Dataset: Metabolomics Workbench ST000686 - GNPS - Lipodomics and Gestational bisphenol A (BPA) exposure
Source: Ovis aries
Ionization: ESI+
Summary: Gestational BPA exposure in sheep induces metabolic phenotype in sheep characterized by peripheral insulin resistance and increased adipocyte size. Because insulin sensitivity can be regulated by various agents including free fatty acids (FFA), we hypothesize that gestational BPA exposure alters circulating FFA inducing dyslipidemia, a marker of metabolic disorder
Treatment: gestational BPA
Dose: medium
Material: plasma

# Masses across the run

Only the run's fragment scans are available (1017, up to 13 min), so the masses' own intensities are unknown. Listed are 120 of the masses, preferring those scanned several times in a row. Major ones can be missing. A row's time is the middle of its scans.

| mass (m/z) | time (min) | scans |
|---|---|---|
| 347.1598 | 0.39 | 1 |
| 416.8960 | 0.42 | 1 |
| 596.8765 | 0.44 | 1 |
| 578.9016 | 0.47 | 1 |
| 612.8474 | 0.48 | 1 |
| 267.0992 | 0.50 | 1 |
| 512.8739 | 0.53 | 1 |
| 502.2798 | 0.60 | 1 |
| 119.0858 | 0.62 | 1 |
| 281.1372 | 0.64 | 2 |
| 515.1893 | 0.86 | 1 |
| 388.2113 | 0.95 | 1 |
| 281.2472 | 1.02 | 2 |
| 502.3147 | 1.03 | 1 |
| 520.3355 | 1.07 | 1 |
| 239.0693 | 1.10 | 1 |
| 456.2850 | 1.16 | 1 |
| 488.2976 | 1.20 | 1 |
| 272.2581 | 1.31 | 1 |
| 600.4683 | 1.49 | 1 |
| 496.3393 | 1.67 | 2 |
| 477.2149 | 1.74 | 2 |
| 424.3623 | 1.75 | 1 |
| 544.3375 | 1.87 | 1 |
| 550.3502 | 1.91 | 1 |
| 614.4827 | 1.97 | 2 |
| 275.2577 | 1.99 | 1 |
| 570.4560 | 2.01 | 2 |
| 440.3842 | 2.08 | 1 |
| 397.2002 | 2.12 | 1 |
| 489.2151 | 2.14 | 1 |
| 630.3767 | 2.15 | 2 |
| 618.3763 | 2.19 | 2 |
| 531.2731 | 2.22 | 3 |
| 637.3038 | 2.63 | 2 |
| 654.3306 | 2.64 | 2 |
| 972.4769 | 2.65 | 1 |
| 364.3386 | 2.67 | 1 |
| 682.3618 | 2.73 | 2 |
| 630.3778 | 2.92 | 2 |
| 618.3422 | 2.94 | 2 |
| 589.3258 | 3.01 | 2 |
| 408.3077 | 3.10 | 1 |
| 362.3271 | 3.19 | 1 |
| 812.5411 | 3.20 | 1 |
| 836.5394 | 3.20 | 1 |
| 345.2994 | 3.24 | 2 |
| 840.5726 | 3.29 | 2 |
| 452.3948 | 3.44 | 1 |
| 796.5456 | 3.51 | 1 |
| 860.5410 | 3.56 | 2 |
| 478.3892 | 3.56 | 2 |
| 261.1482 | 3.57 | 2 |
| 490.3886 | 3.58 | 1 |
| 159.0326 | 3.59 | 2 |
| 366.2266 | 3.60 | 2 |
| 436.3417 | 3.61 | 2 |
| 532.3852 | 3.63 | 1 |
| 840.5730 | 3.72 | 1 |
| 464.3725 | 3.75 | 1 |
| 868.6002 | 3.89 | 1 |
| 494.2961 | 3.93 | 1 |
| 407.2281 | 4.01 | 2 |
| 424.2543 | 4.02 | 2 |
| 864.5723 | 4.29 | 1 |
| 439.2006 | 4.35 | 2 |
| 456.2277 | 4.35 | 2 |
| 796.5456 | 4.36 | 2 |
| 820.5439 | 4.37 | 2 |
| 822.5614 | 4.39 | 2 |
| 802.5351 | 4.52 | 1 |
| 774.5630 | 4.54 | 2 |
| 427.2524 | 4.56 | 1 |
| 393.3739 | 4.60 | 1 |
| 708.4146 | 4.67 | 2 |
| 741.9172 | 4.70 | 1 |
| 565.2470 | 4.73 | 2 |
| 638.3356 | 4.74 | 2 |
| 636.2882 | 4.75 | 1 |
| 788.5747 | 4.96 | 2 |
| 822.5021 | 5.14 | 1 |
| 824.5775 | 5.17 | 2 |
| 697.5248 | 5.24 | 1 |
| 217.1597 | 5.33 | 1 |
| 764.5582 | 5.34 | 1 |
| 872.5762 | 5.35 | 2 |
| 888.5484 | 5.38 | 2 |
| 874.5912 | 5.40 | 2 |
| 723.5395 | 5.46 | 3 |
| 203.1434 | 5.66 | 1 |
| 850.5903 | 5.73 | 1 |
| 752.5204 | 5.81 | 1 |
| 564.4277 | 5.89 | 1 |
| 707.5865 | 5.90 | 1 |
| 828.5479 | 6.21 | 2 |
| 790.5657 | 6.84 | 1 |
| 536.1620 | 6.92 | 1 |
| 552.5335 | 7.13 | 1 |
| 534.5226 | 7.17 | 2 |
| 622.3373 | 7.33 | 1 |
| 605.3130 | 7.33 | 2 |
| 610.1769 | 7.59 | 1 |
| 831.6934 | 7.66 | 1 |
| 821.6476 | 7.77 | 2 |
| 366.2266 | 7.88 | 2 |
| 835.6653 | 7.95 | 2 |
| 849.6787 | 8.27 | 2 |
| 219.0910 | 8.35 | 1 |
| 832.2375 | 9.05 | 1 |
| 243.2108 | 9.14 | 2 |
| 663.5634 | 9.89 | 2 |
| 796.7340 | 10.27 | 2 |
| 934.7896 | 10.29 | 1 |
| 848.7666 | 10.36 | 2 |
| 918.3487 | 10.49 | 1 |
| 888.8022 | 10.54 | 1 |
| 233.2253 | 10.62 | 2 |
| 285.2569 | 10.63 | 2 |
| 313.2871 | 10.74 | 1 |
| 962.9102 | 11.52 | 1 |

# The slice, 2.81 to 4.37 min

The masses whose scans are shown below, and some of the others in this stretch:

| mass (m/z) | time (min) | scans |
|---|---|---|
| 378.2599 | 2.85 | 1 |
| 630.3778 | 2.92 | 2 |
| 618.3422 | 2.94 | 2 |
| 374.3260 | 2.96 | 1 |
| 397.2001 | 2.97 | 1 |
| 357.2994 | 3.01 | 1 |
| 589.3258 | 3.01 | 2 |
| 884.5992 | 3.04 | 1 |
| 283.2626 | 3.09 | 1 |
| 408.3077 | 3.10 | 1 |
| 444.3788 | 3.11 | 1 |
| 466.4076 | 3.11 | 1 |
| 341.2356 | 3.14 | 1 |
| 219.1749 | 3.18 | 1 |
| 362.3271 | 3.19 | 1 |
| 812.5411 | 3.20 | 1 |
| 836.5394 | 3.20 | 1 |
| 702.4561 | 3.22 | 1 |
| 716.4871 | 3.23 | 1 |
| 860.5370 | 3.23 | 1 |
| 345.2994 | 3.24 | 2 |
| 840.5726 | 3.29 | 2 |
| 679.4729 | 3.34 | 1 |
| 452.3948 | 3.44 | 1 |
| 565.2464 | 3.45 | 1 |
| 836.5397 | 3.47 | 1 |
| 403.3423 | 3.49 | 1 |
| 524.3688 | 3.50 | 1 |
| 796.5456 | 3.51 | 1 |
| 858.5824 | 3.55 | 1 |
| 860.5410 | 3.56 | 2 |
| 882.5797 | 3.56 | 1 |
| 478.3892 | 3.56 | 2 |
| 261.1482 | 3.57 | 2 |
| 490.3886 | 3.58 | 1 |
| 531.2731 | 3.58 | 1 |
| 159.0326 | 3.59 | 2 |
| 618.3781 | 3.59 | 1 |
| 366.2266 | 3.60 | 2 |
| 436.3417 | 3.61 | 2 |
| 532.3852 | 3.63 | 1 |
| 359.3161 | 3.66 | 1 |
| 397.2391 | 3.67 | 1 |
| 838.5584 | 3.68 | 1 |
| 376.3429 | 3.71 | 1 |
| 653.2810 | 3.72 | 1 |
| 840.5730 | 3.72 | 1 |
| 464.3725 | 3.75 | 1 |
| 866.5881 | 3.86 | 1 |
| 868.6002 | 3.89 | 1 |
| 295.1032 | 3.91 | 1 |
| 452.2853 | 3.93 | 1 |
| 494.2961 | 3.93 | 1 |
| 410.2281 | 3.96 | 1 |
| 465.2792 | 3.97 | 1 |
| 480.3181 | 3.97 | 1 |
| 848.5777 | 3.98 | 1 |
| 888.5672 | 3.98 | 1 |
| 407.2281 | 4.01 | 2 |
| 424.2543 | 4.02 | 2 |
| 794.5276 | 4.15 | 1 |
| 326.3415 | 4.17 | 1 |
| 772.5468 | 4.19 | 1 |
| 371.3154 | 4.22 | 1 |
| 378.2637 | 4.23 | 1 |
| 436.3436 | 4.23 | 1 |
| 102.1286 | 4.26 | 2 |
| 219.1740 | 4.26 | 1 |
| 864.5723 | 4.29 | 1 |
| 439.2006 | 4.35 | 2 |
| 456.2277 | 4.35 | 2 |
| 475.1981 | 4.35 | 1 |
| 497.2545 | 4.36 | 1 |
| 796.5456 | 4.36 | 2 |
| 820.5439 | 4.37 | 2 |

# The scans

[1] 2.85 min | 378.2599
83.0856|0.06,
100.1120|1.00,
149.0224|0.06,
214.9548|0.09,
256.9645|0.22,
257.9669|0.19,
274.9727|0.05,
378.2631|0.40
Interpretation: C22H36NO4+; most likely C22H35NO4 as [M+H]+. No structure assigned.
Chance of each structure for C22H35NO4 [M+H]+: CCCCCCCCOC(=O)c1ccccc1C(=O)OCCN(CC)CC, p=0.17; none of these, p=0.83
Annotated peaks: 83.0856 C6H11+; 100.1120 C6H14N+; 149.0224 C8H5O3+; 378.2631 C22H36NO4+ precursor

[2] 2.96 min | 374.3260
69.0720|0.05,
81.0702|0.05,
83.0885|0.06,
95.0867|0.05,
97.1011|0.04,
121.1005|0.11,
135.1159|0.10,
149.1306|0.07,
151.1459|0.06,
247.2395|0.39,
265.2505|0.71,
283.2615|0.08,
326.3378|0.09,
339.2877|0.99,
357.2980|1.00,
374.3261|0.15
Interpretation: Likely the lipid MG 18:1 (C21H40O4, [M+NH4]+).
Annotated peaks: 81.0702 C6H9+; 97.1011 C7H13+; 121.1005 C9H13+; 135.1159 C10H15+; 265.2505 C18H33O+; 283.2615 C18H35O2+ (loss of C3H9NO2); 339.2877 C21H39O3+ (loss of H2O + NH3); 357.2980 C21H41O4+ (loss of NH3); 374.3261 C21H44NO4+ precursor

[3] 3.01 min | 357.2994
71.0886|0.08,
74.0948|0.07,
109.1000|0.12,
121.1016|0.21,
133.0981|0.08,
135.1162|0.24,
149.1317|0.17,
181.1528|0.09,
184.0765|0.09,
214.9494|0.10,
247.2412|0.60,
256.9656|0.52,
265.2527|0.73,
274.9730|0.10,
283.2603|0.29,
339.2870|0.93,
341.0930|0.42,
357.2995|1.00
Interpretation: Appears at about the same time as scan 2, and together they fit one molecule, C21H40O4, as [M+NH4]+ there and [M+H]+ here. That would make the ion C21H41O4+.
Annotated peaks: 109.1000 C8H13+; 121.1016 C9H13+; 135.1162 C10H15+; 149.1317 C11H17+; 247.2412 C18H31+; 265.2527 C18H33O+ (loss of C3H8O3); 339.2870 C21H39O3+ (loss of H2O); 357.2995 C21H41O4+ precursor

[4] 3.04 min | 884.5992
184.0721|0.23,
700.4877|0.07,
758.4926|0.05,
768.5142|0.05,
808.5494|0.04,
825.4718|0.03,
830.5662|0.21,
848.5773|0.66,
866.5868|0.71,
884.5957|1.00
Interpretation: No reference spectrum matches. Formula: undetermined. Losses from the precursor: H2O to 866.5868, 2 H2O to 848.5773, 3 H2O to 830.5662.

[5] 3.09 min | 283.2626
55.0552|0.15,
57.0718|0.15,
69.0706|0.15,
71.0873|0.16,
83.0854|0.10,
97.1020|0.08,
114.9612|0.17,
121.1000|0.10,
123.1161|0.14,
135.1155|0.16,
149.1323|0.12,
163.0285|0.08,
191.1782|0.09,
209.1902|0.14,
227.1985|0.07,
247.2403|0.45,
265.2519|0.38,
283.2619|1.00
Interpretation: The ion is C18H35O2+.
Annotated peaks: 69.0706 C5H9+; 83.0854 C6H11+; 121.1000 C9H13+; 123.1161 C9H15+ (loss of C9H20O2); 135.1155 C10H15+; 149.1323 C11H17+; 209.1902 C14H25O+ (loss of C4H10O); 227.1985 C14H27O2+ (loss of C4H8); 247.2403 C18H31+ (loss of 2 H2O); 265.2519 C18H33O+ (loss of H2O); 283.2619 C18H35O2+ precursor

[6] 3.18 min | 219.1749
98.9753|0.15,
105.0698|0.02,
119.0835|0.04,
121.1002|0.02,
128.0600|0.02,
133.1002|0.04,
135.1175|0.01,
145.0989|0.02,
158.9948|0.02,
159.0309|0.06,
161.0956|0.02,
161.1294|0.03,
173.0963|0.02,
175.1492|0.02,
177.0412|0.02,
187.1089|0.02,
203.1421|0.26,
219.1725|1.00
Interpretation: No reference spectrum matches. Formula: undetermined. By mass alone: 135.1175 C10H15+, 133.1002 C10H13+, 121.1002 C9H13+, 105.0698 C8H9+.

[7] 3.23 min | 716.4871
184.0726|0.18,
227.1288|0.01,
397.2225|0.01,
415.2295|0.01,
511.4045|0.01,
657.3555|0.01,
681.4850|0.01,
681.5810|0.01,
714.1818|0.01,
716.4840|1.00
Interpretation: C38H71NO9P+; most likely C38H70NO9P as [M+H]+. No structure assigned.
Annotated peaks: 184.0726 C5H15NO4P+; 716.4840 C38H71NO9P+ precursor

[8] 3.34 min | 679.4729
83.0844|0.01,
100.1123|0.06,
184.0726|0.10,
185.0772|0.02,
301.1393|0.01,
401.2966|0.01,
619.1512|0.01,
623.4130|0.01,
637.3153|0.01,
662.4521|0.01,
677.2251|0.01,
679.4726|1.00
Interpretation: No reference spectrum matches. Formula: undetermined. By mass alone: 100.1123 C6H14N+, 83.0844 C6H11+.

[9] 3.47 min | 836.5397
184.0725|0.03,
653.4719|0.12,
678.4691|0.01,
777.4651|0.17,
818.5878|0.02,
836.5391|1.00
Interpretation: Likely the lipid PC 36:4;O2 (C44H80NO10P, [M+Na]+). Another ion of the same compound would help confirm this.
Annotated peaks: 777.4651 C41H71NaO10P+ (loss of C3H9N); 836.5391 C44H80NNaO10P+ precursor

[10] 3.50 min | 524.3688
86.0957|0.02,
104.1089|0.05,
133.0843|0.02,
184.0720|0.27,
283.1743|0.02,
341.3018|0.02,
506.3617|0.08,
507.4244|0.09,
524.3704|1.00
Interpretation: The ion is C26H55NO7P+. Likely class: Glycerophospholipids.
Annotated peaks: 86.0957 C5H12N+; 184.0720 C5H15NO4P+; 341.3018 C21H41O3+ (loss of C5H14NO4P); 506.3617 C26H53NO6P+ (loss of H2O); 524.3704 C26H55NO7P+ precursor

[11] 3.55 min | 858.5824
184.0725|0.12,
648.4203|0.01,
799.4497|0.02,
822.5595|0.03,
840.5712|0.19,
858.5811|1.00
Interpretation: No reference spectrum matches. Formula: undetermined. Losses from the precursor: H2O to 840.5712, 2 H2O to 822.5595.

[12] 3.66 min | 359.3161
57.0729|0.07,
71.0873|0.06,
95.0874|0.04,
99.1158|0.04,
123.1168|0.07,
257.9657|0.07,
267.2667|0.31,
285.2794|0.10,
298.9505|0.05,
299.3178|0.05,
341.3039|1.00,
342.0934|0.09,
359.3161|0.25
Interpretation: Likely the lipid MG 18:0 (C21H42O4, [M+H]+).
Annotated peaks: 99.1158 C7H15+; 123.1168 C9H15+; 267.2667 C18H35O+ (loss of C3H8O3); 285.2794 C18H37O2+ (loss of C3H6O2); 341.3039 C21H41O3+ (loss of H2O); 359.3161 C21H43O4+ precursor

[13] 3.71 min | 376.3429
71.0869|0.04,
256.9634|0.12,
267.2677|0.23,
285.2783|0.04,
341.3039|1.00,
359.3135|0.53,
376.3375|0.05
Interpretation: Comes out with scan 12, and the two masses fit one molecule, C21H42O4, as [M+H]+ there and [M+NH4]+ here. That would make the ion C21H46NO4+.
Annotated peaks: 267.2677 C18H35O+; 285.2783 C18H37O2+ (loss of C3H9NO2); 341.3039 C21H41O3+ (loss of H2O + NH3); 359.3135 C21H43O4+ (loss of NH3); 376.3375 C21H46NO4+ precursor

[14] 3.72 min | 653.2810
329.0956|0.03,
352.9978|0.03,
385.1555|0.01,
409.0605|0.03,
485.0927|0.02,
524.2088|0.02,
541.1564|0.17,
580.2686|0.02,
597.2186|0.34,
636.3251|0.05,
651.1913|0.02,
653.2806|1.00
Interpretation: Ion C36H40F3N2O6+; neutral C36H39F3N2O6, RDBE 17; structure open.
Annotated peaks: 485.0927 C24H16F3N2O6+ (loss of C12H24); 541.1564 C28H24F3N2O6+ (loss of C8H16); 580.2686 C34H37F3NO4+ (loss of C2H3NO2); 597.2186 C32H32F3N2O6+ (loss of C4H8); 653.2806 C36H40F3N2O6+ precursor

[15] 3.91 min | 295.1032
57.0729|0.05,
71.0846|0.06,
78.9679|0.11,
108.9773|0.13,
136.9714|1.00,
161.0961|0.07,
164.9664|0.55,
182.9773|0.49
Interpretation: C12H23O4S2+; most likely C12H22O4S2 as [M+H]+. No structure assigned.
Annotated peaks: 71.0846 C5H11+; 108.9773 C2H5OS2+ (loss of C10H18O3); 136.9714 C3H5O2S2+ (loss of C9H18O2); 161.0961 C11H13O+; 164.9664 C4H5O3S2+ (loss of C8H18O); 182.9773 C4H7O4S2+ (loss of C8H16)

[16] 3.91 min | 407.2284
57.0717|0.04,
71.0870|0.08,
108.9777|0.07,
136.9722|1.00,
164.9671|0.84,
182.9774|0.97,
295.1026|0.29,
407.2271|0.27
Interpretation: C20H39O4S2+; most likely C20H38O4S2 as [M+H]+. No structure assigned.
Chance of each structure for C20H38O4S2 [M+H]+: CCCCC(CC)COC(=O)CSSCC(=O)OCC(CC)CCCC, p=0.36; CCCCC(C)CCOC(=O)CSSCC(=O)OCCC(C)CCCC, p=0.05; CC(C)CCC(C)COC(=O)CSSCC(=O)OCC(C)CCC(C)C, p=0.05; octyl 2-[(2-octoxy-2-oxoethyl)disulfanyl]acetate, CCCCCCCCOC(=O)CSSCC(=O)OCCCCCCCC, p=0.04; CCCC(C)C(C)COC(=O)CSSCC(=O)OCC(C)C(C)CCC, p=0.04; none of these, p=0.46
Annotated peaks: 108.9777 C2H5OS2+; 136.9722 C3H5O2S2+; 164.9671 C4H5O3S2+; 182.9774 C4H7O4S2+; 295.1026 C12H23O4S2+ (loss of C8H16); 407.2271 C20H39O4S2+ precursor

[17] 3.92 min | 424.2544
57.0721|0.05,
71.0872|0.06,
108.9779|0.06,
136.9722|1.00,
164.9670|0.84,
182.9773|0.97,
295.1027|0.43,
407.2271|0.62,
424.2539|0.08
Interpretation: Appears at about the same time as scan 16, and the two masses fit one molecule, C20H38O4S2, as [M+H]+ there and [M+NH4]+ here. So this ion is probably C20H42NO4S2+.
Chance of each structure for C20H38O4S2 [M+NH4]+: CCCCC(CC)COC(=O)CSSCC(=O)OCC(CC)CCCC, p=0.29; CC(C)CCCCCOC(=O)CSSCC(=O)OCCCCCC(C)C, p=0.14; octyl 2-[(2-octoxy-2-oxoethyl)disulfanyl]acetate, CCCCCCCCOC(=O)CSSCC(=O)OCCCCCCCC, p=0.07; CCCCC(C)CCOC(=O)CSSCC(=O)OCCC(C)CCCC, p=0.04; CC(C)CCC(C)COC(=O)CSSCC(=O)OCC(C)CCC(C)C, p=0.03; none of these, p=0.43
Annotated peaks: 108.9779 C2H5OS2+; 136.9722 C3H5O2S2+; 164.9670 C4H5O3S2+; 182.9773 C4H7O4S2+; 295.1027 C12H23O4S2+ (loss of C8H19N); 407.2271 C20H39O4S2+ (loss of NH3); 424.2539 C20H42NO4S2+ precursor

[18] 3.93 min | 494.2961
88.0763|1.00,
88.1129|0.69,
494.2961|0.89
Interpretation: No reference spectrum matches. Formula candidates: C23H44NO10+, score 0.37. By mass alone: 88.1129 C5H14N+, 88.0763 C4H10NO+.

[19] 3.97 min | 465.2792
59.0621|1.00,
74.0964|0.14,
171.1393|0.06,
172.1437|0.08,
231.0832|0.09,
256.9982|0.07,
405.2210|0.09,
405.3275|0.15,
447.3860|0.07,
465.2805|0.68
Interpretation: Tentative composition C22H45N2O4S2+. Another ion of the same compound would help confirm this.

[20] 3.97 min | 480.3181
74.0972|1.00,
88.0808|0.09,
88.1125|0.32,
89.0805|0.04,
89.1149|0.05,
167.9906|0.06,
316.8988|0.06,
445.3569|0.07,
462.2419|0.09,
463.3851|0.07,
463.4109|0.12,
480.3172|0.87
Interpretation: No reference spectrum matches. Formula: undetermined. By mass alone: 88.1125 C5H14N+, 74.0972 C4H12N+.

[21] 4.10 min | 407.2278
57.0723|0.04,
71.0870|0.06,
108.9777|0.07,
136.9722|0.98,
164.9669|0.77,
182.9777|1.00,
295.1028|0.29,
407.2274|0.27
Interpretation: C20H39O4S2+; most likely C20H38O4S2 as [M+H]+. No structure assigned.
Chance of each structure for C20H38O4S2 [M+H]+: CCCCC(CC)COC(=O)CSSCC(=O)OCC(CC)CCCC, p=0.36; CCCCC(C)CCOC(=O)CSSCC(=O)OCCC(C)CCCC, p=0.05; CC(C)CCC(C)COC(=O)CSSCC(=O)OCC(C)CCC(C)C, p=0.05; octyl 2-[(2-octoxy-2-oxoethyl)disulfanyl]acetate, CCCCCCCCOC(=O)CSSCC(=O)OCCCCCCCC, p=0.04; CCCC(C)C(C)COC(=O)CSSCC(=O)OCC(C)C(C)CCC, p=0.04; none of these, p=0.46
Annotated peaks: 108.9777 C2H5OS2+; 136.9722 C3H5O2S2+; 164.9669 C4H5O3S2+; 182.9777 C4H7O4S2+; 295.1028 C12H23O4S2+ (loss of C8H16); 407.2274 C20H39O4S2+ precursor

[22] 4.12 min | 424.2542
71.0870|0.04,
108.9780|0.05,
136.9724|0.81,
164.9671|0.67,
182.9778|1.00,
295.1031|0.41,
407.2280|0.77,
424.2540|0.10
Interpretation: This mass peaks at the same time as that of scan 16, and together they fit one molecule, C20H38O4S2, as [M+H]+ there and [M+NH4]+ here. The ion is then C20H42NO4S2+.
Chance of each structure for C20H38O4S2 [M+NH4]+: CCCCC(CC)COC(=O)CSSCC(=O)OCC(CC)CCCC, p=0.29; CC(C)CCCCCOC(=O)CSSCC(=O)OCCCCCC(C)C, p=0.14; octyl 2-[(2-octoxy-2-oxoethyl)disulfanyl]acetate, CCCCCCCCOC(=O)CSSCC(=O)OCCCCCCCC, p=0.07; CCCCC(C)CCOC(=O)CSSCC(=O)OCCC(C)CCCC, p=0.04; CC(C)CCC(C)COC(=O)CSSCC(=O)OCC(C)CCC(C)C, p=0.03; none of these, p=0.43
Annotated peaks: 108.9780 C2H5OS2+; 136.9724 C3H5O2S2+; 164.9671 C4H5O3S2+; 182.9778 C4H7O4S2+; 295.1031 C12H23O4S2+ (loss of C8H19N); 407.2280 C20H39O4S2+ (loss of NH3); 424.2540 C20H42NO4S2+ precursor

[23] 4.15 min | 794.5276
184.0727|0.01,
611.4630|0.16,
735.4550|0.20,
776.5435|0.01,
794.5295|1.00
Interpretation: Likely the lipid PC 34:3;O (C42H78NO9P, [M+Na]+).
Annotated peaks: 735.4550 C39H69NaO9P+ (loss of C3H9N); 794.5295 C42H78NNaO9P+ precursor

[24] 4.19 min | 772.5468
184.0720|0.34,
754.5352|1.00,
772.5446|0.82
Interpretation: Comes out with scan 23, and the two masses fit one molecule, C42H78NO9P, as [M+Na]+ there and [M+H]+ here. Likely the lipid PC 34:3;O (C42H78NO9P, [M+H]+). Another ion of the same compound would help confirm this.
Annotated peaks: 184.0720 C5H15NO4P+; 754.5352 C42H77NO8P+ (loss of H2O); 772.5446 C42H79NO9P+ precursor

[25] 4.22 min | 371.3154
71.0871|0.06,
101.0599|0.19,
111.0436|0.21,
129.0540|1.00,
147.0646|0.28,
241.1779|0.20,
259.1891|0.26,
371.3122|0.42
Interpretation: C22H43O4+; most likely C22H42O4 as [M+H]+. No structure assigned.
Annotated peaks: 101.0599 C5H9O2+; 111.0436 C6H7O2+; 129.0540 C6H9O3+; 147.0646 C6H11O4+; 241.1779 C14H25O3+ (loss of C8H18O); 259.1891 C14H27O4+ (loss of C8H16); 371.3122 C22H43O4+ precursor

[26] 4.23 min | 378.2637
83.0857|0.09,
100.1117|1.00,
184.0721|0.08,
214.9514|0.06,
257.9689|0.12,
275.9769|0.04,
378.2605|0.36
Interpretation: C22H36NO4+; most likely C22H35NO4 as [M+H]+. No structure assigned.
Annotated peaks: 83.0857 C6H11+; 100.1117 C6H14N+; 378.2605 C22H36NO4+ precursor

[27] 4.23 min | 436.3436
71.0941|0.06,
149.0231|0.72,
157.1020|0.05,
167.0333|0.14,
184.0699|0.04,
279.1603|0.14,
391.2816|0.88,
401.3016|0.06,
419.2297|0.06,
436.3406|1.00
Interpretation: C26H46NO4+; most likely C26H42O4 as [M+NH4]+. No structure assigned.
Annotated peaks: 149.0231 C8H5O3+; 167.0333 C8H7O4+; 391.2816 C24H39O4+ (loss of C2H7N); 401.3016 C26H41O3+ (loss of H2O + NH3); 436.3406 C26H46NO4+ precursor

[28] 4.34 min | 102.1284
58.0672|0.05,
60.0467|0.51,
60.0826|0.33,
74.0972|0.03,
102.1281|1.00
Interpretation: Tentative composition C6H16N+.

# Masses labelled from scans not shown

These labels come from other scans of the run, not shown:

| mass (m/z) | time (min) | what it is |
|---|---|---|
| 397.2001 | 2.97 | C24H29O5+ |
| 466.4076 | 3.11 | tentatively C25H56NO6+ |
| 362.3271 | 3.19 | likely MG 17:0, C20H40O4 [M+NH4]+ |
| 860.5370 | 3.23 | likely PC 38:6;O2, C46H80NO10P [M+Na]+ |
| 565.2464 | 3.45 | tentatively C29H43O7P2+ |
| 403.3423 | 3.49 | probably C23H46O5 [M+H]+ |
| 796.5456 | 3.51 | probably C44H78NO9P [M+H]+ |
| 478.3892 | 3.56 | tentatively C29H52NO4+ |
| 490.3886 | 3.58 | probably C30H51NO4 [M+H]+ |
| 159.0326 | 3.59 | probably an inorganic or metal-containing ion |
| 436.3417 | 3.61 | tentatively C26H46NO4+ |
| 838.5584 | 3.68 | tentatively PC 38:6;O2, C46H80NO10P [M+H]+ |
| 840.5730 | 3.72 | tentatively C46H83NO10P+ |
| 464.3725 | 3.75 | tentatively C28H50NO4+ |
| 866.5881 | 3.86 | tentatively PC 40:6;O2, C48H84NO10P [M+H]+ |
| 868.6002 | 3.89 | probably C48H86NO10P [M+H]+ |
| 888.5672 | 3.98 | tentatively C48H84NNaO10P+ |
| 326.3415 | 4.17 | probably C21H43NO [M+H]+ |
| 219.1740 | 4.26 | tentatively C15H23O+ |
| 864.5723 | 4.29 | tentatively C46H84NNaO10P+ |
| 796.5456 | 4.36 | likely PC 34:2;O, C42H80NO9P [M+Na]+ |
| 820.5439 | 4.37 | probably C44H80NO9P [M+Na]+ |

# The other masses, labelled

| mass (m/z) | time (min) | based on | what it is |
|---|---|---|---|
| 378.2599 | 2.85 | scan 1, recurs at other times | probably C22H35NO4 [M+H]+ (perhaps background, or a peak's tail) |
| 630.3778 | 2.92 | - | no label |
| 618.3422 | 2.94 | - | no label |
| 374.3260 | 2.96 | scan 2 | likely MG 18:1, C21H40O4 [M+NH4]+ |
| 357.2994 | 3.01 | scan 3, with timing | probably [M+H]+ of the molecule that gives 374.3260 (likely MG 18:1) |
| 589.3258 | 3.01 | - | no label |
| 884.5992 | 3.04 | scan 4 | no label |
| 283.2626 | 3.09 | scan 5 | C18H35O2+ |
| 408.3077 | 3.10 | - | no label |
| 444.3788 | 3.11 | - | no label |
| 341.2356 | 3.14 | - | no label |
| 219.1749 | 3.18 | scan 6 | no label |
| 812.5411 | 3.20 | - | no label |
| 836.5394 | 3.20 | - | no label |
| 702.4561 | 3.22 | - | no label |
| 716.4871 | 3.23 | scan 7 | probably C38H70NO9P [M+H]+ |
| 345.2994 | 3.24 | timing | probably [M+H]+ of the molecule that gives 362.3271 (likely MG 17:0) |
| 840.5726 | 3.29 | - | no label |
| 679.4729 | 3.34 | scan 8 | no label |
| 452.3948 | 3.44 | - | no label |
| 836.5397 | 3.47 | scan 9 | likely PC 36:4;O2, C44H80NO10P [M+Na]+ |
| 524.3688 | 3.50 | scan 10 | C26H55NO7P+ |
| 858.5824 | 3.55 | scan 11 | no label |
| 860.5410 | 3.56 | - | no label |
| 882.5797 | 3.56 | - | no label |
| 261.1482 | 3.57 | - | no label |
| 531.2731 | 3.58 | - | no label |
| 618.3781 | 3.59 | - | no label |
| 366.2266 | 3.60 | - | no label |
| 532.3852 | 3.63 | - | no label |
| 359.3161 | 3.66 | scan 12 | likely MG 18:0, C21H42O4 [M+H]+ |
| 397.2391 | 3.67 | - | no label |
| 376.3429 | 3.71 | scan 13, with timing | probably [M+NH4]+ of the molecule that gives 359.3161 (likely MG 18:0) |
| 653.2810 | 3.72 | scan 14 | C36H40F3N2O6+ |
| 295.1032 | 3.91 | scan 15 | probably C12H22O4S2 [M+H]+ |
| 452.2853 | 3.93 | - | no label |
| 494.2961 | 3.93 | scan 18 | no label |
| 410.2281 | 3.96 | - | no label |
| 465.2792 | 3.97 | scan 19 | tentatively C22H45N2O4S2+ |
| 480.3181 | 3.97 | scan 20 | no label |
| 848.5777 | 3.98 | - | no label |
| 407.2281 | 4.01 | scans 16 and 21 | probably C20H38O4S2 [M+H]+ |
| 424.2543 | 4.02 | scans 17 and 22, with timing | probably [M+NH4]+ of the molecule that gives 407.2281 (C20H38O4S2) |
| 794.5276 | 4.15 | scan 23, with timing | probably [M+Na]+ of the molecule that gives 772.5468 (likely PC 34:3;O) |
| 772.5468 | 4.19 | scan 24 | likely PC 34:3;O, C42H78NO9P [M+H]+ |
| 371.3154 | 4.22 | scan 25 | probably C22H42O4 [M+H]+ |
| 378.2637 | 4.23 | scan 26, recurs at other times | probably C22H35NO4 [M+H]+ (perhaps background, or a peak's tail) |
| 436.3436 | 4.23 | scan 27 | probably C26H42O4 [M+NH4]+ |
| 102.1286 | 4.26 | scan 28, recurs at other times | tentatively C6H16N+ (perhaps background, or a peak's tail) |
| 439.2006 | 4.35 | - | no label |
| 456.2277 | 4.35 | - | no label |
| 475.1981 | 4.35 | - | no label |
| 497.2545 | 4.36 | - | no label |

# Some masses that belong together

- At 2.96 min, 2 masses probably come from one molecule, likely MG 18:1 (C21H40O4): 374.3260 [M+NH4]+ and 357.2994 [M+H]+.
- At 3.19 min, 2 masses probably come from one molecule, likely MG 17:0 (C20H40O4): 362.3271 [M+NH4]+ and 345.2994 [M+H]+.
- At 3.66 min, 2 masses probably come from one molecule, likely MG 18:0 (C21H42O4): 359.3161 [M+H]+ and 376.3429 [M+NH4]+.
- At 4.01 min, 2 masses probably come from one molecule, C20H38O4S2: 407.2281 [M+H]+ and 424.2543 [M+NH4]+.
- At 4.19 min, 2 masses probably come from one molecule, likely PC 34:3;O (C42H78NO9P): 772.5468 [M+H]+ and 794.5276 [M+Na]+.